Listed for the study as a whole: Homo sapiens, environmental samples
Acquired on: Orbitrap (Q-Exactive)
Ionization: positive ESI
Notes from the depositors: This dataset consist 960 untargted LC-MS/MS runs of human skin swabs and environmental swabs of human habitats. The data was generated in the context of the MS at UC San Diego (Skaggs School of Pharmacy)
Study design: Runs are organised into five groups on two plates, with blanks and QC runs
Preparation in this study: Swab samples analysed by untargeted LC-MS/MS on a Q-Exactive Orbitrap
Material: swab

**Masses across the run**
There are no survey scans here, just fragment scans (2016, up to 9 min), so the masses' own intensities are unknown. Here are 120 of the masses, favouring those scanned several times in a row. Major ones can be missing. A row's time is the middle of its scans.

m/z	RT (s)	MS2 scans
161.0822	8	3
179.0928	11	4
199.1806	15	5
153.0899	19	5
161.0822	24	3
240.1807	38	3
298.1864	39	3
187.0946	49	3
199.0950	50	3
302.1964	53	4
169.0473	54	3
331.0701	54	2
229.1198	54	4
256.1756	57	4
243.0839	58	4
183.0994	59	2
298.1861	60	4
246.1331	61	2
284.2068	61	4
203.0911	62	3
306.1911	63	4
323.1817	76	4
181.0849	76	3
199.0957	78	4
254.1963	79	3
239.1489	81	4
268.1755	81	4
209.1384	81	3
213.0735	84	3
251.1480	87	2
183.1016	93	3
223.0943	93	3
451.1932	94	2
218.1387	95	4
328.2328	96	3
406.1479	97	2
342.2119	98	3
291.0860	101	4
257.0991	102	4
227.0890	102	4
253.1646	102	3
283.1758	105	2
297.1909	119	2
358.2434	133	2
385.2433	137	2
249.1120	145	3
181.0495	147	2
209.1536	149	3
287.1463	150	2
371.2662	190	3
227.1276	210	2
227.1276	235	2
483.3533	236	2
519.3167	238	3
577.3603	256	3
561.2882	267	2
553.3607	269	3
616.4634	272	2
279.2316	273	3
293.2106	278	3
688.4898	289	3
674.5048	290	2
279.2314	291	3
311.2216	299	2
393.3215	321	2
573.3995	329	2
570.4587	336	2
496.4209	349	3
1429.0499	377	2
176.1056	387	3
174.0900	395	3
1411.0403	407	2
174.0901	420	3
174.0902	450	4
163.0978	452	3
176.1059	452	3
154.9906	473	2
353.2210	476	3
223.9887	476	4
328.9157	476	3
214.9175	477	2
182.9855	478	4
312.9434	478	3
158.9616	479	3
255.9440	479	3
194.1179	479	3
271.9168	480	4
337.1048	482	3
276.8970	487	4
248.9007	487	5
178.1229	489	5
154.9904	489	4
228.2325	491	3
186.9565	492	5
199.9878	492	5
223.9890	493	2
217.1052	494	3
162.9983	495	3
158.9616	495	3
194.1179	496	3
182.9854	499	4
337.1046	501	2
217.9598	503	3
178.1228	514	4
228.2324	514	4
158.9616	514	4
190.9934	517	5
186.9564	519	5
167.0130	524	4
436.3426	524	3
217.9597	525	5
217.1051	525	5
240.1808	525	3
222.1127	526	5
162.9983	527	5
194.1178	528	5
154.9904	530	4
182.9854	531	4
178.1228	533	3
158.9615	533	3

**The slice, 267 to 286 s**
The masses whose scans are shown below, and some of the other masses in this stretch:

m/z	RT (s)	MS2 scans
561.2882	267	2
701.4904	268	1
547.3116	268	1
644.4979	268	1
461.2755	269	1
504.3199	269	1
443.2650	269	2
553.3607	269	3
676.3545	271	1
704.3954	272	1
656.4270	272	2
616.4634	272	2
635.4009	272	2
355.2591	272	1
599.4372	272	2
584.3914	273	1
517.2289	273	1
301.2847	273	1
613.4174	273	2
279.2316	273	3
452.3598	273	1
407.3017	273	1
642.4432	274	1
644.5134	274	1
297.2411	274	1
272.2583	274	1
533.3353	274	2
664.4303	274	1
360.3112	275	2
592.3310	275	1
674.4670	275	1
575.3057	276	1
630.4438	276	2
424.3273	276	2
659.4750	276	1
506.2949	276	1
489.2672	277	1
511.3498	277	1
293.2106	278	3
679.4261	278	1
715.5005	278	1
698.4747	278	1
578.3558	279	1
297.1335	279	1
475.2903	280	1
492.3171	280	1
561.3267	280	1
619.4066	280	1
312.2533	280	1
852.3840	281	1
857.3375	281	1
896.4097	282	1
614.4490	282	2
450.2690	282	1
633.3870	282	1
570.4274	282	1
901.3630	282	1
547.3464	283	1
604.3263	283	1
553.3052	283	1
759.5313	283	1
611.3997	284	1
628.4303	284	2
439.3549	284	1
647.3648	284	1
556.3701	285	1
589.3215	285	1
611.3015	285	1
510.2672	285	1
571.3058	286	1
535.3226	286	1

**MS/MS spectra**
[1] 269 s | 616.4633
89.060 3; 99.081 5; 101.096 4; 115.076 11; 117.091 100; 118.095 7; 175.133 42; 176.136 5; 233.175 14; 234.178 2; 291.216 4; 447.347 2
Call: [M+NH4]+ of C30H62O11: PPG (10), CC(O)COC(C)COC(C)COC(C)COC(C)COC(C)COC(C)COC(C)COC(C)COC(C)CO, or an isomer much like it. Confidence 0.94.
Annotated peaks:
233.175 C12H25O4+
175.133 C9H19O3+
117.091 C6H13O2+
115.076 C6H11O2+
101.096 C6H13O+
99.081 C6H11O+
Ranked candidates for C30H62O11 [M+NH4]+:
PPG (10), CC(O)COC(C)COC(C)COC(C)COC(C)COC(C)COC(C)COC(C)COC(C)COC(C)CO (48%)
CC(O)COC(C)COC(C)COC(C)COC(C)COCC(C)OCC(C)OCC(C)OCC(C)OCC(C)O (10%)
other (42%)

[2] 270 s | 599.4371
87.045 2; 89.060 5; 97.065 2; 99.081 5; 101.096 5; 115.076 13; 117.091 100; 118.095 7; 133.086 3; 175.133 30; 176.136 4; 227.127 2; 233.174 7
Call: Elutes with scan 1, and together they fit one molecule, C30H62O11, as [M+NH4]+ there and [M+H]+ here. Tentatively PPG (10), CC(O)COC(C)COC(C)COC(C)COC(C)COC(C)COC(C)COC(C)COC(C)COC(C)CO (C30H62O11, [M+H]+). Confidence 0.51. Class: Organooxygen compounds.
Annotated peaks:
233.174 C12H25O4+
175.133 C9H19O3+
117.091 C6H13O2+
115.076 C6H11O2+
101.096 C6H13O+
99.081 C6H11O+
89.060 C4H9O2+
Ranked candidates for C30H62O11 [M+H]+:
PPG (10), CC(O)COC(C)COC(C)COC(C)COC(C)COC(C)COC(C)COC(C)COC(C)COC(C)CO (51%)
CC(O)COC(C)COC(C)COC(C)COC(C)COCC(C)OCC(C)OCC(C)OCC(C)OCC(C)O (9%)
other (40%)

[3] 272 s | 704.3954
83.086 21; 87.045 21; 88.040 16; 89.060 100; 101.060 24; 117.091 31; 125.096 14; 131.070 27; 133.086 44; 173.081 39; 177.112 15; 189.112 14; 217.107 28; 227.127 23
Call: Low-mass fragments fit 117.091 C6H13O2+, 101.060 C5H9O2+, 89.060 C4H9O2+, 88.040 C3H6NO2+, 87.045 C4H7O2+, 83.086 C6H11+. Possible markers: 89.060 (polyethylene glycol unit). No confident formula. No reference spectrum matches.

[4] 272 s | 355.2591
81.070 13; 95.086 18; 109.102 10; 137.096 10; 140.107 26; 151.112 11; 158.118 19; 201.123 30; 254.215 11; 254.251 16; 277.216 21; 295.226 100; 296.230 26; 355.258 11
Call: Formula C19H34N2O4 ([M+H]+), rings plus double bonds: 4. No structure assigned.
Annotated peaks:
355.258 precursor
295.226 C18H31O3+ loss of CH4N2O
277.216 C18H29O2+ loss of CH6N2O2
201.123 C9H17N2O3+
158.118 C8H16NO2+
151.112 C10H15O+
140.107 C8H14NO+
137.096 C9H13O+
109.102 C8H13+
95.086 C7H11+
81.070 C6H9+

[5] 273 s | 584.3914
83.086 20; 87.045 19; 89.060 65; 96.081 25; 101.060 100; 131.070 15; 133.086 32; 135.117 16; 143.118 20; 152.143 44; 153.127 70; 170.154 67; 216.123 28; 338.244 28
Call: Low-mass fragments fit 152.143 C10H18N+, 135.117 C10H15+, 101.060 C5H9O2+, 96.081 C6H10N+, 89.060 C4H9O2+, 87.045 C4H7O2+, 83.086 C6H11+. Possible markers: 89.060 (polyethylene glycol unit). Candidate ion formulas, none certain: C30H54N3O8+, score 0.26. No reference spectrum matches.

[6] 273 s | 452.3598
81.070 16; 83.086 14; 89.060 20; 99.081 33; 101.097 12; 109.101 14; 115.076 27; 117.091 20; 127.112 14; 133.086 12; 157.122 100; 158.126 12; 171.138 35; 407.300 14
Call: Best ion formula, uncertain: C23H50NO7+. Confidence 0.59.
Annotated peaks:
407.300 C21H43O7+ loss of C2H7N
171.138 C10H19O2+
157.122 C9H17O2+
127.112 C8H15O+
117.091 C6H13O2+
115.076 C6H11O2+
109.101 C8H13+
101.097 C6H13O+
99.081 C6H11O+
89.060 C4H9O2+
83.086 C6H11+
81.070 C6H9+

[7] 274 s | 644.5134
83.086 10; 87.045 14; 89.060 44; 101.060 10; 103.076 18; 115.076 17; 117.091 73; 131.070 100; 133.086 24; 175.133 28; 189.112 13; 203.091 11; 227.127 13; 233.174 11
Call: Low-mass fragments fit 117.091 C6H13O2+, 115.076 C6H11O2+, 103.076 C5H11O2+, 101.060 C5H9O2+, 89.060 C4H9O2+, 87.045 C4H7O2+, 83.086 C6H11+. Possible markers: 89.060 (polyethylene glycol unit). No confident formula. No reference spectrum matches.

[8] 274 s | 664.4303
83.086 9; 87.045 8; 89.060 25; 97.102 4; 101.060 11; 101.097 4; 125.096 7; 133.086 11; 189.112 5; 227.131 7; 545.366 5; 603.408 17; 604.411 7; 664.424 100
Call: Low-mass fragments fit 101.097 C6H13O+, 101.060 C5H9O2+, 97.102 C7H13+, 89.060 C4H9O2+, 87.045 C4H7O2+, 83.086 C6H11+. Possible markers: 89.060 (polyethylene glycol unit). No confident formula. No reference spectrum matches.

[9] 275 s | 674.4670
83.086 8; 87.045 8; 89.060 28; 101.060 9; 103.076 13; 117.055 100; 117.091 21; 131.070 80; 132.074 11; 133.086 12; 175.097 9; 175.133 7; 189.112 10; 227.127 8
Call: C32H68NO13+; most likely C32H64O13 as [M+NH4]+. No structure assigned. A better scan would help confirm this. Confidence 0.72.
Annotated peaks:
227.127 C12H19O4+
189.112 C9H17O4+
175.133 C9H19O3+
175.097 C8H15O4+
117.091 C6H13O2+
117.055 C5H9O3+
103.076 C5H11O2+
101.060 C5H9O2+
89.060 C4H9O2+
87.045 C4H7O2+
83.086 C6H11+

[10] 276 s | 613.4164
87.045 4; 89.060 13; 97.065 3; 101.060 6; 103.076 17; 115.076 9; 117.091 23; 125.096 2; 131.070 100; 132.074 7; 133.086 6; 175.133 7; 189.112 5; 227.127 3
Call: Candidate ion formulas, none certain: C30H61O12+, score 0.65; C31H57N4O8+, score 0.11. The first would be C30H60O12 as [M+H]+. Under C30H61O12+: fragments: 189.112 C9H17O4+, 175.133 C9H19O3+, 117.091 C6H13O2+, 115.076 C6H11O2+, 103.076 C5H11O2+, 101.060 C5H9O2+, 89.060 C4H9O2+. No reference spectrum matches.

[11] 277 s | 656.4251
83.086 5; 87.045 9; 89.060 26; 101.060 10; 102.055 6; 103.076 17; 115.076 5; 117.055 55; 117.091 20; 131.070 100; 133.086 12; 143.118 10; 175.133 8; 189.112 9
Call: Low-mass fragments fit 117.091 C6H13O2+, 117.055 C5H9O3+, 115.076 C6H11O2+, 103.076 C5H11O2+, 102.055 C4H8NO2+, 101.060 C5H9O2+, 89.060 C4H9O2+, 87.045 C4H7O2+, 83.086 C6H11+. Possible markers: 89.060 (polyethylene glycol unit). No confident formula. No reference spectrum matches.

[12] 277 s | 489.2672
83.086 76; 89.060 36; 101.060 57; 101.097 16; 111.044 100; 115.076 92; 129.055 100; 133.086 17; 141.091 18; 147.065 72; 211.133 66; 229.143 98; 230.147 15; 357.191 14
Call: Low-mass fragments fit 129.055 C6H9O3+, 115.076 C6H11O2+, 111.044 C6H7O2+, 101.097 C6H13O+, 101.060 C5H9O2+, 89.060 C4H9O2+, 83.086 C6H11+. Possible markers: 89.060 (polyethylene glycol unit). Candidate ion formulas, none certain: C22H42NaO10+, score 0.21; C24H41O10+, score 0.15. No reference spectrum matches.

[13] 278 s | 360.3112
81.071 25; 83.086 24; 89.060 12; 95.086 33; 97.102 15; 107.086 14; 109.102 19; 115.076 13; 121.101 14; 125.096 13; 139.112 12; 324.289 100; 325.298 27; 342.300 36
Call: Best ion formula, uncertain: C20H42NO4+. Confidence 0.82.
Annotated peaks:
342.300 C20H40NO3+ loss of H2O
324.289 C20H38NO2+ loss of 2 H2O
139.112 C9H15O+
125.096 C8H13O+
121.101 C9H13+
115.076 C6H11O2+
109.102 C8H13+
107.086 C8H11+
97.102 C7H13+
95.086 C7H11+
83.086 C6H11+
81.071 C6H9+

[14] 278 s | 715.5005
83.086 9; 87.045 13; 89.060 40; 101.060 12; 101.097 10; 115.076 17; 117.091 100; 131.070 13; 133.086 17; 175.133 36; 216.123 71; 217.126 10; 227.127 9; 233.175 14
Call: Low-mass fragments fit 117.091 C6H13O2+, 115.076 C6H11O2+, 101.097 C6H13O+, 101.060 C5H9O2+, 89.060 C4H9O2+, 87.045 C4H7O2+, 83.086 C6H11+. Possible markers: 89.060 (polyethylene glycol unit). No confident formula. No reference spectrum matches.

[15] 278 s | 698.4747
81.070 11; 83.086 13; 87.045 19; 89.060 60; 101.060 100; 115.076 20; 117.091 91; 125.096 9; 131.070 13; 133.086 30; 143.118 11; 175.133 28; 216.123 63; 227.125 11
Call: Best ion formula, uncertain: C38H69NO8P+. This spectrum alone may not be enough to confirm it. Confidence 0.62.
Annotated peaks:
216.123 C10H18NO4+
175.133 C9H19O3+
125.096 C8H13O+
117.091 C6H13O2+
115.076 C6H11O2+
101.060 C5H9O2+
87.045 C4H7O2+
83.086 C6H11+
81.070 C6H9+

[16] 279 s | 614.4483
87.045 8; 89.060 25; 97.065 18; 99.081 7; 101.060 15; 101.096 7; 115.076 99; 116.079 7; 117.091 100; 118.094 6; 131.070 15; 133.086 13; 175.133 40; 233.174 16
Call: C30H64NO11+; most likely C30H60O11 as [M+NH4]+. No structure assigned. A better scan would help confirm this. Confidence 0.85.
Annotated peaks:
233.174 C12H25O4+
175.133 C9H19O3+
117.091 C6H13O2+
115.076 C6H11O2+
101.096 C6H13O+
101.060 C5H9O2+
99.081 C6H11O+
97.065 C6H9O+
89.060 C4H9O2+
87.045 C4H7O2+
Ranked candidates for C30H60O11 [M+NH4]+:
CC(O)COC(C)COC(C)COC(C)COC(C)COC(C)COC(C)COC(C)COC(C)COCC1CO1 (in silico) (11%)
other (89%)

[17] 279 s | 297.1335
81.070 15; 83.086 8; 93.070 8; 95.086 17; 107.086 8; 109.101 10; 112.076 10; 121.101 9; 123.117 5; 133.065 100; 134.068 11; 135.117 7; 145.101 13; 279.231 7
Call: C15H21O6+; most likely C15H20O6 as [M+H]+. No structure assigned. Confidence 0.74.
Annotated peaks:
145.101 C11H13+
135.117 C10H15+
133.065 C9H9O+
123.117 C9H15+
121.101 C9H13+
109.101 C8H13+
107.086 C8H11+
95.086 C7H11+
93.070 C7H9+
83.086 C6H11+
81.070 C6H9+

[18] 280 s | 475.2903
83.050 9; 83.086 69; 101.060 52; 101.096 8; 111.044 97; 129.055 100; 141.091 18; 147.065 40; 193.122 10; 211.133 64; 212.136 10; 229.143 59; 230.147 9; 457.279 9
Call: C24H43O9+; most likely C24H42O9 as [M+H]+. No structure assigned. Confidence 0.94.
Annotated peaks:
457.279 C24H41O8+ loss of H2O
229.143 C12H21O4+
211.133 C12H19O3+
193.122 C12H17O2+
147.065 C6H11O4+
141.091 C8H13O2+
129.055 C6H9O3+
111.044 C6H7O2+
101.096 C6H13O+
101.060 C5H9O2+
83.086 C6H11+
83.050 C5H7O+
Ranked candidates for C24H42O9 [M+H]+:
O=C(O)CCCCC(=O)OCCCCCCOC(=O)CCCCC(=O)OCCCCCCO (in silico) (12%)
other (88%)

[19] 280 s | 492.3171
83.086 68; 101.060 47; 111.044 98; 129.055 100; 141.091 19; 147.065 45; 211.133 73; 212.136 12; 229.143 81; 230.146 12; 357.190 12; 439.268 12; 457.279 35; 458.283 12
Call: Elutes with scan 18, and together they fit one molecule, C24H42O9, as [M+H]+ there and [M+NH4]+ here. So this ion is probably C24H46NO9+.
Annotated peaks:
457.279 C24H41O8+ loss of H2O + NH3
439.268 C24H39O7+ loss of 2 H2O + NH3
229.143 C12H21O4+
211.133 C12H19O3+
147.065 C6H11O4+
141.091 C8H13O2+
129.055 C6H9O3+
111.044 C6H7O2+
101.060 C5H9O2+
83.086 C6H11+
Ranked candidates for C24H42O9 [M+NH4]+:
O=C(O)CCCCC(=O)OCCCCCCOC(=O)CCCCC(=O)OCCCCCCO (in silico) (15%)
other (85%)

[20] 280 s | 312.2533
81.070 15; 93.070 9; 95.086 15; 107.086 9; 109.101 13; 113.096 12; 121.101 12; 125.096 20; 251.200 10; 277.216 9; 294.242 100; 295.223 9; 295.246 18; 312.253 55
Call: Composition C18H34NO3+; not identified further. Confidence 1.00.
Annotated peaks:
312.253 precursor
294.242 C18H32NO2+ loss of H2O
251.200 C16H27O2+ loss of C2H7NO
125.096 C8H13O+
121.101 C9H13+
113.096 C7H13O+
109.101 C8H13+
107.086 C8H11+
95.086 C7H11+
93.070 C7H9+
81.070 C6H9+

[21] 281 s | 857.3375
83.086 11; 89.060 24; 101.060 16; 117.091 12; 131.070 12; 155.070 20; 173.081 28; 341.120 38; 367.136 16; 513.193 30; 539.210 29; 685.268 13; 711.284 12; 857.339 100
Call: Precursor loses C6H10O4 to 711.284. Low-mass fragments fit 117.091 C6H13O2+, 101.060 C5H9O2+, 89.060 C4H9O2+, 83.086 C6H11+. Possible markers: 89.060 (polyethylene glycol unit). No confident formula. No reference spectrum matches.

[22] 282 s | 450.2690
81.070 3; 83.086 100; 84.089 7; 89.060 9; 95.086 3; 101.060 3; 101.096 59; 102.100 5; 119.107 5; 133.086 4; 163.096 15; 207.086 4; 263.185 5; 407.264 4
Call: Best ion formula, uncertain: C21H40NO9+.
Annotated peaks:
407.264 C20H39O8+ loss of HNCO
263.185 C13H27O5+
163.096 C7H15O4+
119.107 C6H15O2+
101.096 C6H13O+
89.060 C4H9O2+
83.086 C6H11+

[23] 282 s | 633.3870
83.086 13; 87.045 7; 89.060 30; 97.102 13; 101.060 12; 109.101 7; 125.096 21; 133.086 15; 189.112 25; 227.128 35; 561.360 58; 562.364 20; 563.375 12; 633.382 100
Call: Low-mass fragments fit 125.096 C8H13O+, 109.101 C8H13+, 101.060 C5H9O2+, 97.102 C7H13+, 89.060 C4H9O2+, 87.045 C4H7O2+, 83.086 C6H11+. Possible markers: 89.060 (polyethylene glycol unit). No confident formula. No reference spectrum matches.

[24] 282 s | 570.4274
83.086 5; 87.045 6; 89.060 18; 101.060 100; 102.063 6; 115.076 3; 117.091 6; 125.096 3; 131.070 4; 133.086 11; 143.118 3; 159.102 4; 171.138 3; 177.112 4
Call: Low-mass fragments fit 117.091 C6H13O2+, 101.060 C5H9O2+, 89.060 C4H9O2+, 87.045 C4H7O2+. Possible markers: 89.060 (polyethylene glycol unit). No confident formula. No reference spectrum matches.

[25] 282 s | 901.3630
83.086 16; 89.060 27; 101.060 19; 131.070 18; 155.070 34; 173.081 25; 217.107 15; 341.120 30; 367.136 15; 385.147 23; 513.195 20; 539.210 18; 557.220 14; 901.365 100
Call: Low-mass fragments fit 101.060 C5H9O2+, 89.060 C4H9O2+, 83.086 C6H11+. Possible markers: 89.060 (polyethylene glycol unit). No confident formula. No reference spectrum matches.

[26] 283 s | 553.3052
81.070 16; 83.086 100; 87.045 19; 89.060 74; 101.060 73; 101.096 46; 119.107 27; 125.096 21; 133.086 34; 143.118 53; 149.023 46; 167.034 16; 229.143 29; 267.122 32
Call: Low-mass fragments fit 125.096 C8H13O+, 119.107 C6H15O2+, 101.096 C6H13O+, 101.060 C5H9O2+, 89.060 C4H9O2+, 87.045 C4H7O2+, 83.086 C6H11+, 81.070 C6H9+. Possible markers: 89.060 (polyethylene glycol unit). Candidate ion formulas, none certain: C27H45N4O6S+, score 0.12. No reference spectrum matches.

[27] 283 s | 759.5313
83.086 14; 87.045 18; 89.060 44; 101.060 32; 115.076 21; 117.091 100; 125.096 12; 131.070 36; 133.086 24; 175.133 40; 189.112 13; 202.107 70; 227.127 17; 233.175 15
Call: Low-mass fragments fit 125.096 C8H13O+, 117.091 C6H13O2+, 115.076 C6H11O2+, 101.060 C5H9O2+, 89.060 C4H9O2+, 87.045 C4H7O2+, 83.086 C6H11+. Possible markers: 89.060 (polyethylene glycol unit). No confident formula. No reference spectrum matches.

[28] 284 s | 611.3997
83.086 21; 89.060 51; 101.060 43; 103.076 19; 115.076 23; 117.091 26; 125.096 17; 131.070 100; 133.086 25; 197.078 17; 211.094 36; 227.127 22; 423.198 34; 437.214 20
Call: Low-mass fragments fit 125.096 C8H13O+, 117.091 C6H13O2+, 115.076 C6H11O2+, 103.076 C5H11O2+, 101.060 C5H9O2+, 89.060 C4H9O2+, 83.086 C6H11+. Possible markers: 89.060 (polyethylene glycol unit). No confident formula. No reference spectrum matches.

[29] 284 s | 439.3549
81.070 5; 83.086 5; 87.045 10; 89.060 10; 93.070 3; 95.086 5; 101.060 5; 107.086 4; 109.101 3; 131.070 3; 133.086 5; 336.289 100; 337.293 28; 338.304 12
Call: Low-mass fragments fit 101.060 C5H9O2+, 95.086 C7H11+, 89.060 C4H9O2+, 87.045 C4H7O2+, 83.086 C6H11+. No confident formula. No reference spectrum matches.

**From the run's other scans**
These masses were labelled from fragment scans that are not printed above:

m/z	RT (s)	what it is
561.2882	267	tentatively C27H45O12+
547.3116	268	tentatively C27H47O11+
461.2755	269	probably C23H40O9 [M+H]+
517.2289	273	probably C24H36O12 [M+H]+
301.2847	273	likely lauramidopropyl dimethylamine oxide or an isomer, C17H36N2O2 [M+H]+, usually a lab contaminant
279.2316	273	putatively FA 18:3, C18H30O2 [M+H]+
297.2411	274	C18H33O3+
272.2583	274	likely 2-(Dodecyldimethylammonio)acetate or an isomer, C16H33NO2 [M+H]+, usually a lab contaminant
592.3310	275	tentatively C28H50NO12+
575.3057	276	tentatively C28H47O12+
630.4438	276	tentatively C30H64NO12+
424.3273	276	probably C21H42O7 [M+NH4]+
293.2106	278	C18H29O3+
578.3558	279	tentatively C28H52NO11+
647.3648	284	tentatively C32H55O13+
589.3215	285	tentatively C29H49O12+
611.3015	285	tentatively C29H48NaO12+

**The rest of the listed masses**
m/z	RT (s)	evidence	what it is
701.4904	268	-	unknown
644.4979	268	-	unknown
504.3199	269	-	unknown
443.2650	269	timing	probably [M+H-H2O]+ of the molecule that gives 461.2755 (C23H40O9)
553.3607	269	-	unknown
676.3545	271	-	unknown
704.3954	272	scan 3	unknown
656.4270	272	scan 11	unknown
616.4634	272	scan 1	PPG (10) or an isomer, C30H62O11 [M+NH4]+, usually a lab contaminant
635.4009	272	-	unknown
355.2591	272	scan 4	probably C19H34N2O4 [M+H]+
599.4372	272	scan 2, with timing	probably [M+H]+ of the molecule that gives 616.4634 (PPG (10) or an isomer), usually a lab contaminant
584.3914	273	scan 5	unknown
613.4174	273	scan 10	unknown
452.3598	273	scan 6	tentatively C23H50NO7+
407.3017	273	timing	probably [M+H]+ of the molecule that gives 424.3273 (C21H42O7)
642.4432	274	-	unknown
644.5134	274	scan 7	unknown
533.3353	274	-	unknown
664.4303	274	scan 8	unknown
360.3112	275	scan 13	tentatively C20H42NO4+
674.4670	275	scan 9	probably C32H64O13 [M+NH4]+
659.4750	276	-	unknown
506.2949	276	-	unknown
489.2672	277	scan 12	unknown
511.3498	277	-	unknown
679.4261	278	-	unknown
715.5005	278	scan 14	unknown
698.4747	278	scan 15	tentatively C38H69NO8P+
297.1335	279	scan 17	probably C15H20O6 [M+H]+
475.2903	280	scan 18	probably C24H42O9 [M+H]+
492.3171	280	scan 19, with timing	probably [M+NH4]+ of the molecule that gives 475.2903 (C24H42O9)
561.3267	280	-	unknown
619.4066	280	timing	probably [M+Na]+ of the molecule that gives 614.4490 (C30H60O11)
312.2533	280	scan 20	C18H34NO3+
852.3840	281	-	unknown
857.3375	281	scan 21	unknown
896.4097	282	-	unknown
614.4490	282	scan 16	probably C30H60O11 [M+NH4]+
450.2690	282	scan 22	tentatively C21H40NO9+
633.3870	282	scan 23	unknown
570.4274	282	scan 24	unknown
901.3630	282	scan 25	unknown
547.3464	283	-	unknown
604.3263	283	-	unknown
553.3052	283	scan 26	unknown
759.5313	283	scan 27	unknown
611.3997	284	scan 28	unknown
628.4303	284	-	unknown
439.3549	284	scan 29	unknown
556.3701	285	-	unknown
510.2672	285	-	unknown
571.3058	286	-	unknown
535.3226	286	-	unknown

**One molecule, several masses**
- At 269 s, 2 masses probably come from one molecule, C23H40O9: 461.2755 [M+H]+ and 443.2650 [M+H-H2O]+.
- At 272 s, 2 masses probably come from one molecule, PPG (10) or an isomer (C30H62O11), usually a lab contaminant: 616.4634 [M+NH4]+ and 599.4372 [M+H]+.
- At 276 s, 2 masses probably come from one molecule, C21H42O7: 424.3273 [M+NH4]+ and 407.3017 [M+H]+.
- At 280 s, 2 masses probably come from one molecule, C24H42O9: 475.2903 [M+H]+ and 492.3171 [M+NH4]+.
- At 282 s, 2 masses probably come from one molecule, C30H60O11: 614.4490 [M+NH4]+ and 619.4066 [M+Na]+.